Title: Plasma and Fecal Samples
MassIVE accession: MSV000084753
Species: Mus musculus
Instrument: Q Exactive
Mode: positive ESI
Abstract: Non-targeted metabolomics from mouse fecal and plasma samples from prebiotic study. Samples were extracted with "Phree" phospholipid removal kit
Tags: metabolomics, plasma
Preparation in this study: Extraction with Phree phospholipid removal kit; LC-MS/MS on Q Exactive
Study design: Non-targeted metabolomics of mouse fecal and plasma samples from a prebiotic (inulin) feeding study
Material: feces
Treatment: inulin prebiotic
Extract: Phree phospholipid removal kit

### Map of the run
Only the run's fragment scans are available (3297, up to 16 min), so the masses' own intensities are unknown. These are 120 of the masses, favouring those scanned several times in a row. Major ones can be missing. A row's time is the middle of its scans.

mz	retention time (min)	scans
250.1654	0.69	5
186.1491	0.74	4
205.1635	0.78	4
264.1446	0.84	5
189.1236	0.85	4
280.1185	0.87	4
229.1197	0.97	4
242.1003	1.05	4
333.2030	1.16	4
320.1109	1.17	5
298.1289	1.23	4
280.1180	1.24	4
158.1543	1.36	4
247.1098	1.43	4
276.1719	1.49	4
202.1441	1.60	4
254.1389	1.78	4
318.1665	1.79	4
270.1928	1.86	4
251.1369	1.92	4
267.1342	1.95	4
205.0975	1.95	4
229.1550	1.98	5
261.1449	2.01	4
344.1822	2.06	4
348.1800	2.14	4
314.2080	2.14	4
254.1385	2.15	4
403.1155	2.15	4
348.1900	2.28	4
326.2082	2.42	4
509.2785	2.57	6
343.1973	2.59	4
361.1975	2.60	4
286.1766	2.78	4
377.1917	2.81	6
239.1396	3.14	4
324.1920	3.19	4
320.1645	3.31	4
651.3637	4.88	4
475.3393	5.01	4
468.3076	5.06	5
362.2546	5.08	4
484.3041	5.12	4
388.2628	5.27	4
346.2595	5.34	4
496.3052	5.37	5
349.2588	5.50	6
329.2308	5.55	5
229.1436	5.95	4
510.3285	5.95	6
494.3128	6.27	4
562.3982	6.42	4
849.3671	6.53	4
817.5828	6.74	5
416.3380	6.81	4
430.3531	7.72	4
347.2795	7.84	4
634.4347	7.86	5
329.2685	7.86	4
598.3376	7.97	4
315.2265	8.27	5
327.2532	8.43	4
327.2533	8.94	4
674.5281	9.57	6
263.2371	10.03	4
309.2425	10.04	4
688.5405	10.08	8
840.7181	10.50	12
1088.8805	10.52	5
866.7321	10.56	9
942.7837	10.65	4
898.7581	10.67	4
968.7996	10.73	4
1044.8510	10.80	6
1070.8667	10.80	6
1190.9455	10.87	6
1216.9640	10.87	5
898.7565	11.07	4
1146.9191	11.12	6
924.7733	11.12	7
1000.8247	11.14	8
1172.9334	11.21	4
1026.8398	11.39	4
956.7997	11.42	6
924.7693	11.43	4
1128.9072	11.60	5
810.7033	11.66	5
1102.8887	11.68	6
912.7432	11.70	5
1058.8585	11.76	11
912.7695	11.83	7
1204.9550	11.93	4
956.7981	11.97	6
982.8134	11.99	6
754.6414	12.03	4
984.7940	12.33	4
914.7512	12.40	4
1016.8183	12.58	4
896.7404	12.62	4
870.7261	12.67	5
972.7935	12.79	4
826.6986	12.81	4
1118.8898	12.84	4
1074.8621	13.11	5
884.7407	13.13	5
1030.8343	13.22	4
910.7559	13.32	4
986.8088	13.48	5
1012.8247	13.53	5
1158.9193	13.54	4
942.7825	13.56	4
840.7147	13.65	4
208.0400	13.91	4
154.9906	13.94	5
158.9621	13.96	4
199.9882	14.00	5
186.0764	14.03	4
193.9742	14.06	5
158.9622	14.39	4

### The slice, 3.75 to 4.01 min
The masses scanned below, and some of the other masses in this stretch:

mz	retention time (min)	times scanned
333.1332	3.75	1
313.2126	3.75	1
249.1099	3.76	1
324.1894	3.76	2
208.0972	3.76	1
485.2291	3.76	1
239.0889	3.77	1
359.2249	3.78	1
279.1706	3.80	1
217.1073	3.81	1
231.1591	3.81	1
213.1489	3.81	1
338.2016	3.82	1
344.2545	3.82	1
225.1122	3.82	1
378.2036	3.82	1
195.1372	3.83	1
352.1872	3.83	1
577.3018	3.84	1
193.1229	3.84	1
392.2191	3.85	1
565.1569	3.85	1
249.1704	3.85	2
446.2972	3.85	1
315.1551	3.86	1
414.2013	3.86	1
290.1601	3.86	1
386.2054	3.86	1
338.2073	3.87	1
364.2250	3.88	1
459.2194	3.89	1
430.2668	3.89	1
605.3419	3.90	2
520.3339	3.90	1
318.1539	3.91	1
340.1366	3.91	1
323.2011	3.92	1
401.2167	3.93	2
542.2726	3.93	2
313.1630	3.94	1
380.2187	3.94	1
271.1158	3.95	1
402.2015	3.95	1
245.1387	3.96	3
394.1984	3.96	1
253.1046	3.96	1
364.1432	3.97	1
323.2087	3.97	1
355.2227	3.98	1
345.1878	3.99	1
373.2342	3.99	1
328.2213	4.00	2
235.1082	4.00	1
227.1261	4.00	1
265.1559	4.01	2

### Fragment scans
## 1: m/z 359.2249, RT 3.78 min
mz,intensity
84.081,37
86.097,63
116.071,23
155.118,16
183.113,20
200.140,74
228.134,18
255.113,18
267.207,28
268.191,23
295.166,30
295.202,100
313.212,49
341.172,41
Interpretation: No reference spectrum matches. No confident formula. Low-mass fragments fit 116.071 C5H10NO2+, 86.097 C5H12N+, 84.081 C5H10N+. Possible markers: 86.097 (leucine or isoleucine immonium), 84.081 (lysine or pipecolate immonium).

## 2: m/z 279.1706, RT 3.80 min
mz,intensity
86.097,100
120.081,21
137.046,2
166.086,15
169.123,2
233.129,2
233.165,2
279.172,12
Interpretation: Likely H-Leu-Phe-OH, CC(C)CC(N)C(=O)NC(Cc1ccccc1)C(=O)O or a close isomer (C15H22N2O3, [M+H]+). Estimated probability 0.74. Class: Carboxylic acids and derivatives.
Annotated peaks: m/z 279.172 C15H23N2O3+ precursor; m/z 166.086 C9H12NO2+; m/z 120.081 C8H10N+; m/z 86.097 C5H12N+
Possible structures for C15H22N2O3 [M+H]+ (probability): H-Leu-Phe-OH, CC(C)CC(N)C(=O)NC(Cc1ccccc1)C(=O)O (27%); H-Ile-Phe, CCC(C)C(N)C(=O)NC(Cc1ccccc1)C(=O)O (6%); other (67%)

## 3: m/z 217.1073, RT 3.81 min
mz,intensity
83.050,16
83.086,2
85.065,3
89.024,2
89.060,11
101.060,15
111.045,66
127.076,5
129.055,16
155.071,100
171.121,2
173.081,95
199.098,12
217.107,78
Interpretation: [M+H]+ of C10H16O5; best candidate, uncertain: Lactone G (AA-DEG), O=C1CCCCC(=O)OCCOCCO1. Estimated probability 0.62.
Annotated peaks: m/z 217.107 C10H17O5+ precursor; m/z 199.098 C10H15O4+ (H2O lost); m/z 173.081 C8H13O4+ (C2H4O lost); m/z 155.071 C8H11O3+ (C2H6O2 lost); m/z 129.055 C6H9O3+ (C4H8O2 lost); m/z 127.076 C7H11O2+ (C3H6O3 lost); m/z 111.045 C6H7O2+; m/z 101.060 C5H9O2+; m/z 89.060 C4H9O2+; m/z 83.050 C5H7O+
Possible structures for C10H16O5 [M+H]+ (probability): Lactone G (AA-DEG), O=C1CCCCC(=O)OCCOCCO1 (62%); other (38%)

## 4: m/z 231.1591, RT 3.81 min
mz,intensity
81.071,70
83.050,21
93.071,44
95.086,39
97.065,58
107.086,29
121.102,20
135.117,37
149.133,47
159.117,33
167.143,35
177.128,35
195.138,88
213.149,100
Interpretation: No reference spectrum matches. No confident formula. Mass differences fit H2O to 213.149, 2 H2O to 195.138, 3 H2O to 177.128, CH2O2 + H2O to 167.143. Low-mass fragments fit 97.065 C6H9O+, 95.086 C7H11+, 83.050 C5H7O+, 81.071 C6H9+.

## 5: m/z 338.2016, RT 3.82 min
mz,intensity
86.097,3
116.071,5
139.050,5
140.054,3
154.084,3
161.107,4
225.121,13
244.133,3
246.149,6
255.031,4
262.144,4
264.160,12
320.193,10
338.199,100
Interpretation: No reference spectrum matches. No confident formula. Mass differences fit H2O to 320.193. Low-mass fragments fit 161.107 C10H13N2+, 116.071 C5H10NO2+, 86.097 C5H12N+. Possible markers: 86.097 (leucine or isoleucine immonium).

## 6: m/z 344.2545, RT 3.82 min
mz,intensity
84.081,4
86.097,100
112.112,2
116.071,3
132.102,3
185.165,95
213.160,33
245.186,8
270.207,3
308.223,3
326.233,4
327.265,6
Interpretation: Tentatively Val-Leu-Ile, CCC(C)C(NC(=O)C(CC(C)C)NC(=O)C(N)C(C)C)C(=O)O or a related isomer (C17H33N3O4, [M+H]+). Estimated probability 0.51. Class: Polypeptides.
Annotated peaks: m/z 245.186 C12H25N2O3+ (C5H9NO lost); m/z 213.160 C11H21N2O2+; m/z 185.165 C10H21N2O+; m/z 86.097 C5H12N+

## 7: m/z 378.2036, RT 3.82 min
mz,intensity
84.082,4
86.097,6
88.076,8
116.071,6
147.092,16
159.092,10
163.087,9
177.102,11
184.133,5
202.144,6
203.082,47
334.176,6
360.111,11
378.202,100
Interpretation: Tentative composition C19H28N3O5+. The call may need more than this one scan. Estimated probability 0.54.
Annotated peaks: m/z 378.202 C19H28N3O5+ precursor; m/z 334.176 C17H24N3O4+ (C2H4O lost); m/z 203.082 C11H11N2O2+; m/z 202.144 C10H20NO3+; m/z 184.133 C10H18NO2+; m/z 177.102 C10H13N2O+; m/z 163.087 C9H11N2O+; m/z 159.092 C10H11N2+; m/z 147.092 C9H11N2+; m/z 116.071 C5H10NO2+; m/z 88.076 C4H10NO+; m/z 86.097 C5H12N+; m/z 84.082 C5H10N+
Possible structures for C19H27N3O5 [M+H]+ (probability): Tyr-Pro-Val, CC(C)C(NC(=O)C1CCCN1C(=O)C(N)Cc1ccc(O)cc1)C(=O)O (33%); other (67%)

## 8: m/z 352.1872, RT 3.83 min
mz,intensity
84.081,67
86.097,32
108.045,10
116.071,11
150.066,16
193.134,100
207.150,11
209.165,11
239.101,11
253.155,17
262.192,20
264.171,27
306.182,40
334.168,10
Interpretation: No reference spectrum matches. Ranked ion formulas (unconfirmed): C17H26N3O5+ 0.86. Top candidate: [M+H]+ of C17H25N3O5. Assuming C17H26N3O5+: assigned ions: 306.182 C16H24N3O3+, 264.171 C14H22N3O2+, 262.192 C15H24N3O+, 253.155 C13H21N2O3+, 209.165 C12H21N2O+, 207.150 C12H19N2O+, 193.134 C11H17N2O+, 150.066 C7H8N3O+, 116.071 C5H10NO2+, 108.045 C6H6NO+, 86.097 C5H12N+, 84.081 C5H10N+. Mass differences fit CH2O2 to 306.182.

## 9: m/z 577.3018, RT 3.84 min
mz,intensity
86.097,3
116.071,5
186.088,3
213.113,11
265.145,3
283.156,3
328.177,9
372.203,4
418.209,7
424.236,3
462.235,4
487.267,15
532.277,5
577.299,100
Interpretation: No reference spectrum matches. No confident formula. Low-mass fragments fit 116.071 C5H10NO2+, 86.097 C5H12N+.

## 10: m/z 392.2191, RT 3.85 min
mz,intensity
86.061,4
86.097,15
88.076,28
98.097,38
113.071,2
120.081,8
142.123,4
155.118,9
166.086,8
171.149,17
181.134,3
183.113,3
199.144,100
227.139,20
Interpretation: Tentative composition C20H30N3O5+. Estimated probability 0.62.
Annotated peaks: m/z 227.139 C11H19N2O3+; m/z 199.144 C10H19N2O2+; m/z 171.149 C9H19N2O+; m/z 166.086 C9H12NO2+; m/z 155.118 C8H15N2O+; m/z 142.123 C8H16NO+; m/z 120.081 C8H10N+; m/z 98.097 C6H12N+; m/z 88.076 C4H10NO+; m/z 86.097 C5H12N+; m/z 86.061 C4H8NO+

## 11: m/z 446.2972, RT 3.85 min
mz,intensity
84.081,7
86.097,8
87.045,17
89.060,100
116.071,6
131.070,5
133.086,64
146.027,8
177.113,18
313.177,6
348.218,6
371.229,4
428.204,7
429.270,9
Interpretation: Likely formula C19H40O10 ([M+NH4]+, ion C19H44NO10+). Estimated probability 0.95.
Annotated peaks: m/z 429.270 C19H41O10+ (NH3 lost); m/z 371.229 C16H35O9+ (C3H9NO lost); m/z 177.113 C8H17O4+; m/z 133.086 C6H13O3+; m/z 131.070 C6H11O3+; m/z 89.060 C4H9O2+; m/z 87.045 C4H7O2+
Possible structures for C19H40O10 [M+NH4]+ (probability): CC(O)COCCOCCOCCOCCOCCOCCOCCOCCO (27%); CC(CO)OCCOCCOCCOCCOCCOCCOCCOCCO (in silico) (9%); nonaethylene glycol monomethyl ether, COCCOCCOCCOCCOCCOCCOCCOCCOCCO (7%); OCCCOCCOCCOCCOCCOCCOCCOCCOCCO (in silico) (4%); other (53%)

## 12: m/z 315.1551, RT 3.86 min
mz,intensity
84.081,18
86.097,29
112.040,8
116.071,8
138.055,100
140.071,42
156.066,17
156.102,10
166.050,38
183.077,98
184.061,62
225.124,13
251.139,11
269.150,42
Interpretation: The ion is C14H23N2O6+. Estimated probability 0.99.
Annotated peaks: m/z 269.150 C13H21N2O4+ (CH2O2 lost); m/z 251.139 C13H19N2O3+ (CH2O2 + H2O lost); m/z 225.124 C11H17N2O3+ (C3H6O3 lost); m/z 184.061 C8H10NO4+; m/z 183.077 C8H11N2O3+; m/z 166.050 C8H8NO3+; m/z 156.102 C8H14NO2+; m/z 156.066 C7H10NO3+; m/z 140.071 C7H10NO2+; m/z 138.055 C7H8NO2+; m/z 116.071 C5H10NO2+; m/z 112.040 C5H6NO2+; m/z 86.097 C5H12N+; m/z 84.081 C5H10N+

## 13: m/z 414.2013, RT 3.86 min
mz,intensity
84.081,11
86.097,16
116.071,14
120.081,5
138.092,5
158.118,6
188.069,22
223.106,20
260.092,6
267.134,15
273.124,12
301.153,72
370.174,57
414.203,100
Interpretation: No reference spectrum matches. No confident formula. Low-mass fragments fit 138.092 C8H12NO+, 120.081 C8H10N+, 116.071 C5H10NO2+, 86.097 C5H12N+, 84.081 C5H10N+. Possible markers: 86.097 (leucine or isoleucine immonium), 84.081 (lysine or pipecolate immonium).

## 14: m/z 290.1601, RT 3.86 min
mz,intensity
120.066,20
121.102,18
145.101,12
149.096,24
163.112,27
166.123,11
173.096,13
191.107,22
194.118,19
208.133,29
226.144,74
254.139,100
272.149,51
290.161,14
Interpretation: Tentative composition C13H24NO6+. The call may need more than this one scan. Estimated probability 0.77.
Annotated peaks: m/z 290.161 C13H24NO6+ precursor; m/z 272.149 C13H22NO5+ (H2O lost); m/z 254.139 C13H20NO4+ (2 H2O lost); m/z 226.144 C12H20NO3+ (CH2O2 + H2O lost); m/z 208.133 C12H18NO2+; m/z 194.118 C11H16NO2+; m/z 191.107 C12H15O2+; m/z 173.096 C12H13O+; m/z 166.123 C10H16NO+; m/z 163.112 C11H15O+; m/z 149.096 C10H13O+; m/z 145.101 C11H13+; m/z 121.102 C9H13+; m/z 120.066 C4H10NO3+

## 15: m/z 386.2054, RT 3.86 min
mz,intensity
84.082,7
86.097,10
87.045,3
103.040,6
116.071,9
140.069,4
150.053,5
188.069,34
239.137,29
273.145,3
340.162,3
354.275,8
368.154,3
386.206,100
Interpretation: Tentatively Val-Val-Phe, CC(C)C(N)C(=O)NC(C(=O)NC(Cc1ccccc1)C(=O)O)C(C)C or a related isomer (C19H29N3O4, [M+Na]+). Estimated probability 0.51.
Annotated peaks: m/z 386.206 C19H29N3NaO4+ precursor; m/z 239.137 C10H20N2NaO3+; m/z 188.069 C9H11NNaO2+; m/z 150.053 C6H9NNaO2+; m/z 140.069 C5H11NNaO2+; m/z 116.071 C5H10NO2+; m/z 103.040 C4H7O3+; m/z 87.045 C4H7O2+; m/z 86.097 C5H12N+; m/z 84.082 C5H10N+
Possible structures for C19H29N3O4 [M+Na]+ (probability): Val-Val-Phe, CC(C)C(N)C(=O)NC(C(=O)NC(Cc1ccccc1)C(=O)O)C(C)C (35%); other (65%)

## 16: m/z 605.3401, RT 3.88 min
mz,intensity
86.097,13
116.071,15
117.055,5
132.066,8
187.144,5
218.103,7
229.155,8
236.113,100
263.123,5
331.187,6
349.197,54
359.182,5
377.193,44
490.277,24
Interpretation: Likely formula C27H48N4O11 ([M+H]+, ion C27H49N4O11+). A better scan would help confirm this. Estimated probability 0.82.
Annotated peaks: m/z 490.277 C22H40N3O9+; m/z 377.193 C16H29N2O8+; m/z 359.182 C16H27N2O7+; m/z 349.197 C15H29N2O7+; m/z 331.187 C15H27N2O6+; m/z 263.123 C10H19N2O6+; m/z 236.113 C9H18NO6+; m/z 229.155 C11H21N2O3+; m/z 218.103 C9H16NO5+; m/z 187.144 C9H19N2O2+; m/z 132.066 C5H10NO3+; m/z 117.055 C5H9O3+; m/z 116.071 C5H10NO2+; m/z 86.097 C5H12N+

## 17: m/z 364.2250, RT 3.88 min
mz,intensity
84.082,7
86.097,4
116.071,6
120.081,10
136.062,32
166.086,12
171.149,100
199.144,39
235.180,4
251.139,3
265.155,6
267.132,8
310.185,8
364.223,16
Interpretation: Likely Val-Val-Phe, CC(C)C(N)C(=O)NC(C(=O)NC(Cc1ccccc1)C(=O)O)C(C)C or a close isomer (C19H29N3O4, [M+H]+). Estimated probability 0.71.
Annotated peaks: m/z 364.223 C19H30N3O4+ precursor; m/z 265.155 C14H21N2O3+ (C5H9NO lost); m/z 235.180 C14H23N2O+; m/z 199.144 C10H19N2O2+; m/z 171.149 C9H19N2O+; m/z 166.086 C9H12NO2+; m/z 120.081 C8H10N+; m/z 116.071 C5H10NO2+; m/z 86.097 C5H12N+; m/z 84.082 C5H10N+

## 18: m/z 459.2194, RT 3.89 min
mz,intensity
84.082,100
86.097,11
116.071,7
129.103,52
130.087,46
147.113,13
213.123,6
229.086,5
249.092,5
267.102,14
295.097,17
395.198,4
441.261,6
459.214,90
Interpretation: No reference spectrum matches. Ranked ion formulas (unconfirmed): C18H31N6O8+ 0.16. Low-mass fragments fit 147.113 C6H15N2O2+, 130.087 C6H12NO2+, 129.103 C6H13N2O+, 116.071 C5H10NO2+, 86.097 C5H12N+, 84.082 C5H10N+. Possible markers: 84.082 (lysine or pipecolate immonium).

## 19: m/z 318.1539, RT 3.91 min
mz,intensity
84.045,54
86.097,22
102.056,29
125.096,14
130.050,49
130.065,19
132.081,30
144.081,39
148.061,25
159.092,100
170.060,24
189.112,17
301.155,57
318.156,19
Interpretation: Likely formula C14H23NO7 ([M+H]+, ion C14H24NO7+). A better scan would help confirm this. Estimated probability 0.76.
Annotated peaks: m/z 318.156 C14H24NO7+ precursor; m/z 189.112 C9H17O4+; m/z 170.060 C11H8NO+; m/z 148.061 C5H10NO4+; m/z 144.081 C10H10N+; m/z 132.081 C9H10N+; m/z 130.065 C9H8N+; m/z 130.050 C5H8NO3+; m/z 125.096 C8H13O+; m/z 102.056 C4H8NO2+; m/z 86.097 C5H12N+; m/z 84.045 C4H6NO+
Possible structures for C14H23NO7 [M+H]+ (probability): O=C(O)CCCCCCCC(=O)NC(CCC(=O)O)C(=O)O (in silico) (16%); other (84%)

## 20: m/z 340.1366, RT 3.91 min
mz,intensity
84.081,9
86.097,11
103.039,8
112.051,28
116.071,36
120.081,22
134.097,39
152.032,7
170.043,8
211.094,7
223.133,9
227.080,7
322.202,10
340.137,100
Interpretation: Elutes with scan 19, and the two masses fit one molecule, C14H23NO7, as [M+H]+ there and [M+Na]+ here. Going by this scan only: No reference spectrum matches. No confident formula. Mass differences fit C5H7NO3 to 211.094. Low-mass fragments fit 134.097 C9H12N+, 120.081 C8H10N+, 116.071 C5H10NO2+, 103.039 C4H7O3+, 86.097 C5H12N+, 84.081 C5H10N+. Possible markers: 120.081 (phenylalanine immonium), 86.097 (leucine or isoleucine immonium), 84.081 (lysine or pipecolate immonium).

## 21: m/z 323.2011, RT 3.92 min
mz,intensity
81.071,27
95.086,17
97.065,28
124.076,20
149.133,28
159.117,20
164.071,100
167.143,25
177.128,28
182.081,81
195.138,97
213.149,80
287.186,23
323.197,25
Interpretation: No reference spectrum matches. No confident formula. Low-mass fragments fit 159.117 C12H15+, 149.133 C11H17+, 97.065 C6H9O+, 95.086 C7H11+, 81.071 C6H9+.

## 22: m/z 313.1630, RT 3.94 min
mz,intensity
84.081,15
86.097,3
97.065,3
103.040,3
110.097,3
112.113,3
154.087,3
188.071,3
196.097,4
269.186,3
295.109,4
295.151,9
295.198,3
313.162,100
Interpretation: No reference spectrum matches. No confident formula. Low-mass fragments fit 154.087 C8H12NO2+, 112.113 C7H14N+, 110.097 C7H12N+, 103.040 C4H7O3+, 97.065 C6H9O+, 86.097 C5H12N+, 84.081 C5H10N+. Possible markers: 86.097 (leucine or isoleucine immonium), 84.081 (lysine or pipecolate immonium).

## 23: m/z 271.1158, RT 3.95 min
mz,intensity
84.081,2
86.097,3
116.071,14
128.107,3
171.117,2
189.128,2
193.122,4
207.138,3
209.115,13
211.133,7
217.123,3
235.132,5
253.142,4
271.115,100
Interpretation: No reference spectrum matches. No confident formula. Low-mass fragments fit 171.117 C13H15+, 116.071 C5H10NO2+, 86.097 C5H12N+, 84.081 C5H10N+. Possible markers: 86.097 (leucine or isoleucine immonium), 84.081 (lysine or pipecolate immonium).

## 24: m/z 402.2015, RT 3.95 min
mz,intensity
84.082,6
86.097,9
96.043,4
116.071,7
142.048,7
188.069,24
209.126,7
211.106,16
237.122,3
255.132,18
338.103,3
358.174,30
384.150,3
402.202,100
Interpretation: Tentatively Ile-Thr-Phe, CCC(C)C(N)C(=O)NC(C(=O)NC(Cc1ccccc1)C(=O)O)C(C)O or a related isomer (C19H29N3O5, [M+Na]+). Estimated probability 0.52.
Annotated peaks: m/z 402.202 C19H29N3NaO5+ precursor; m/z 358.174 C17H25N3NaO4+ (C2H4O lost); m/z 255.132 C10H20N2NaO4+; m/z 237.122 C10H18N2NaO3+; m/z 211.106 C8H16N2NaO3+; m/z 209.126 C9H18N2NaO2+; m/z 188.069 C9H11NNaO2+; m/z 142.048 C4H9NNaO3+; m/z 116.071 C5H10NO2+; m/z 96.043 C3H7NNaO+; m/z 86.097 C5H12N+; m/z 84.082 C5H10N+

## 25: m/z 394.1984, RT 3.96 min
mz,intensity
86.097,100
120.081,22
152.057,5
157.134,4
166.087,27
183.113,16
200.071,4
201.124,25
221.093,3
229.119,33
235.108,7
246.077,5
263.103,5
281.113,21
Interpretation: Likely formula C19H27N3O6 ([M+H]+, ion C19H28N3O6+). Estimated probability 0.99.
Annotated peaks: m/z 281.113 C13H17N2O5+; m/z 263.103 C13H15N2O4+; m/z 246.077 C13H12NO4+; m/z 235.108 C12H15N2O3+; m/z 229.119 C10H17N2O4+; m/z 201.124 C9H17N2O3+; m/z 183.113 C9H15N2O2+; m/z 166.087 C9H12NO2+; m/z 120.081 C8H10N+; m/z 86.097 C5H12N+

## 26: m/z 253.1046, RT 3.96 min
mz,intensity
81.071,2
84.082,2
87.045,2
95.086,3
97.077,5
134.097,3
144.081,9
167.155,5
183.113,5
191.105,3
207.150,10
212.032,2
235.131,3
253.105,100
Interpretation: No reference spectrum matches. No confident formula. Low-mass fragments fit 144.081 C10H10N+, 134.097 C9H12N+, 97.077 C5H9N2+, 95.086 C7H11+, 87.045 C4H7O2+, 81.071 C6H9+.

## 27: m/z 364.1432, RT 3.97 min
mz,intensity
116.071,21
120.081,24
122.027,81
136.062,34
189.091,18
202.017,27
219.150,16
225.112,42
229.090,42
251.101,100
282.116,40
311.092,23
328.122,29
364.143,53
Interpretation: Likely formula C15H25NO7S ([M+H]+, ion C15H26NO7S+). A better scan would help confirm this. Estimated probability 0.88.
Annotated peaks: m/z 364.143 C15H26NO7S+ precursor; m/z 328.122 C15H22NO5S+ (2 H2O lost); m/z 282.116 C14H20NO3S+; m/z 229.090 C11H17O3S+; m/z 225.112 C12H17O4+; m/z 202.017 C7H8NO4S+; m/z 189.091 C12H13O2+; m/z 122.027 C3H8NO2S+; m/z 120.081 C8H10N+; m/z 116.071 C5H10NO2+

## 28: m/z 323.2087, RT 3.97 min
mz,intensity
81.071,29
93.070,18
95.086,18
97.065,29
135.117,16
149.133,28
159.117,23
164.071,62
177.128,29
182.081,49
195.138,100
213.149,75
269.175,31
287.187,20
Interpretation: Tentative composition C16H27N4O3+. The call may need more than this one scan. Estimated probability 0.57.
Annotated peaks: m/z 287.187 C16H23N4O+ (2 H2O lost); m/z 269.175 C16H21N4+ (3 H2O lost); m/z 213.149 C12H21O3+; m/z 195.138 C12H19O2+; m/z 182.081 C9H12NO3+; m/z 177.128 C12H17O+; m/z 164.071 C9H10NO2+; m/z 159.117 C12H15+; m/z 149.133 C11H17+; m/z 135.117 C10H15+; m/z 97.065 C6H9O+; m/z 95.086 C7H11+; m/z 93.070 C7H9+; m/z 81.071 C6H9+

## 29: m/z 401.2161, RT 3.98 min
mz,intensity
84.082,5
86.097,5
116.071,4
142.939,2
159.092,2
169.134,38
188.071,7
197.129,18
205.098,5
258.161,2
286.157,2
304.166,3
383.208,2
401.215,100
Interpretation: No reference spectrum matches. No confident formula. Low-mass fragments fit 159.092 C10H11N2+, 116.071 C5H10NO2+, 86.097 C5H12N+, 84.082 C5H10N+.

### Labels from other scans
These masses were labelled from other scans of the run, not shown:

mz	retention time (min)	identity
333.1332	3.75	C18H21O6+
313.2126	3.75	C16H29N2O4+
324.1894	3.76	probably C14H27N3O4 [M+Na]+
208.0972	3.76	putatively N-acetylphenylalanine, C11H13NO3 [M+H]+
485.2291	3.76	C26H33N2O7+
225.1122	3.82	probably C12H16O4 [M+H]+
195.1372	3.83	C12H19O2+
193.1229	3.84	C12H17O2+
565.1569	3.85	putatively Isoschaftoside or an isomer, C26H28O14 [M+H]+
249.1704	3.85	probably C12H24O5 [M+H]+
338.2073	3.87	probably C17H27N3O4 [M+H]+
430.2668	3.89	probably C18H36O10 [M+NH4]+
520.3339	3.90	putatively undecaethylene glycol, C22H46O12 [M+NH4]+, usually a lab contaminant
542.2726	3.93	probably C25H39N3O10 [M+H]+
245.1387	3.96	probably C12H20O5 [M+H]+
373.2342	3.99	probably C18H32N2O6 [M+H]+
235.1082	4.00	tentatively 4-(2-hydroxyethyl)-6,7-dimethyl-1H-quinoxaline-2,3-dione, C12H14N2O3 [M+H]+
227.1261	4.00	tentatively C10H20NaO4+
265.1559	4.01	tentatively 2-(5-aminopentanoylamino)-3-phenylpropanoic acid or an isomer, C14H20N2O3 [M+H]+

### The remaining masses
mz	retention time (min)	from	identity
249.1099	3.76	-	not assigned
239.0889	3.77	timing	probably [M+Na]+ of the molecule that gives 217.1073 (tentatively Lactone G (AA-DEG)), usually a lab contaminant
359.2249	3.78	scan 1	not assigned
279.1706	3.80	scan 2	likely H-Leu-Phe-OH or an isomer, C15H22N2O3 [M+H]+
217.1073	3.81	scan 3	tentatively Lactone G (AA-DEG), C10H16O5 [M+H]+, usually a lab contaminant
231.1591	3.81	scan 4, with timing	probably [M+H-H2O]+ of the molecule that gives 249.1704 (C12H24O5)
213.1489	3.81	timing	probably [M+H-2H2O]+ of the molecule that gives 249.1704 (C12H24O5)
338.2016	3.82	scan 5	not assigned
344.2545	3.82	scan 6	tentatively Val-Leu-Ile or an isomer, C17H33N3O4 [M+H]+
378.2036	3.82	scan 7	tentatively C19H28N3O5+
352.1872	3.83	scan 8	not assigned
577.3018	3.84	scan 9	not assigned
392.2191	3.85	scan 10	tentatively C20H30N3O5+
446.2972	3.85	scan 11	probably C19H40O10 [M+NH4]+
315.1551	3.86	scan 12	C14H23N2O6+
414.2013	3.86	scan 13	not assigned
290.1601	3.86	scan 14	tentatively C13H24NO6+
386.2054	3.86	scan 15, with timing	probably [M+Na]+ of the molecule that gives 364.2250 (likely Val-Val-Phe or an isomer)
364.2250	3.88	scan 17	likely Val-Val-Phe or an isomer, C19H29N3O4 [M+H]+
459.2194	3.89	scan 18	not assigned
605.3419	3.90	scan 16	probably C27H48N4O11 [M+H]+
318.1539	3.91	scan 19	probably C14H23NO7 [M+H]+
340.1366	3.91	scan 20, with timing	probably [M+Na]+ of the molecule that gives 318.1539 (C14H23NO7)
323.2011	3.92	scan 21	not assigned
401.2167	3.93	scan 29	not assigned
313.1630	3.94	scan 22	not assigned
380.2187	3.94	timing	probably [M+H]+ of the molecule that gives 402.2015 (tentatively Ile-Thr-Phe or an isomer)
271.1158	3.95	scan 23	not assigned
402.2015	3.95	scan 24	tentatively Ile-Thr-Phe or an isomer, C19H29N3O5 [M+Na]+
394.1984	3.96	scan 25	probably C19H27N3O6 [M+H]+
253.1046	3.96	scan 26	not assigned
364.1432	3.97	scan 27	probably C15H25NO7S [M+H]+
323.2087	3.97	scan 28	tentatively C16H27N4O3+
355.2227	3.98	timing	probably [M+H-H2O]+ of the molecule that gives 373.2342 (C18H32N2O6)
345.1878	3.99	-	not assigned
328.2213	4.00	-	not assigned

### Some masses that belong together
- At 3.81 min, 2 masses probably come from one molecule, tentatively Lactone G (AA-DEG) (C10H16O5), usually a lab contaminant: 217.1073 [M+H]+ and 239.0889 [M+Na]+.
- At 3.85 min, 3 masses probably come from one molecule, C12H24O5: 249.1704 [M+H]+, 231.1591 [M+H-H2O]+ and 213.1489 [M+H-2H2O]+.
- At 3.88 min, 2 masses probably come from one molecule, likely Val-Val-Phe or an isomer (C19H29N3O4): 364.2250 [M+H]+ and 386.2054 [M+Na]+.
- At 3.91 min, 2 masses probably come from one molecule, C14H23NO7: 318.1539 [M+H]+ and 340.1366 [M+Na]+.
- At 3.95 min, 2 masses probably come from one molecule, tentatively Ile-Thr-Phe or an isomer (C19H29N3O5): 402.2015 [M+Na]+ and 380.2187 [M+H]+.
- At 3.99 min, 2 masses probably come from one molecule, C18H32N2O6: 373.2342 [M+H]+ and 355.2227 [M+H-H2O]+.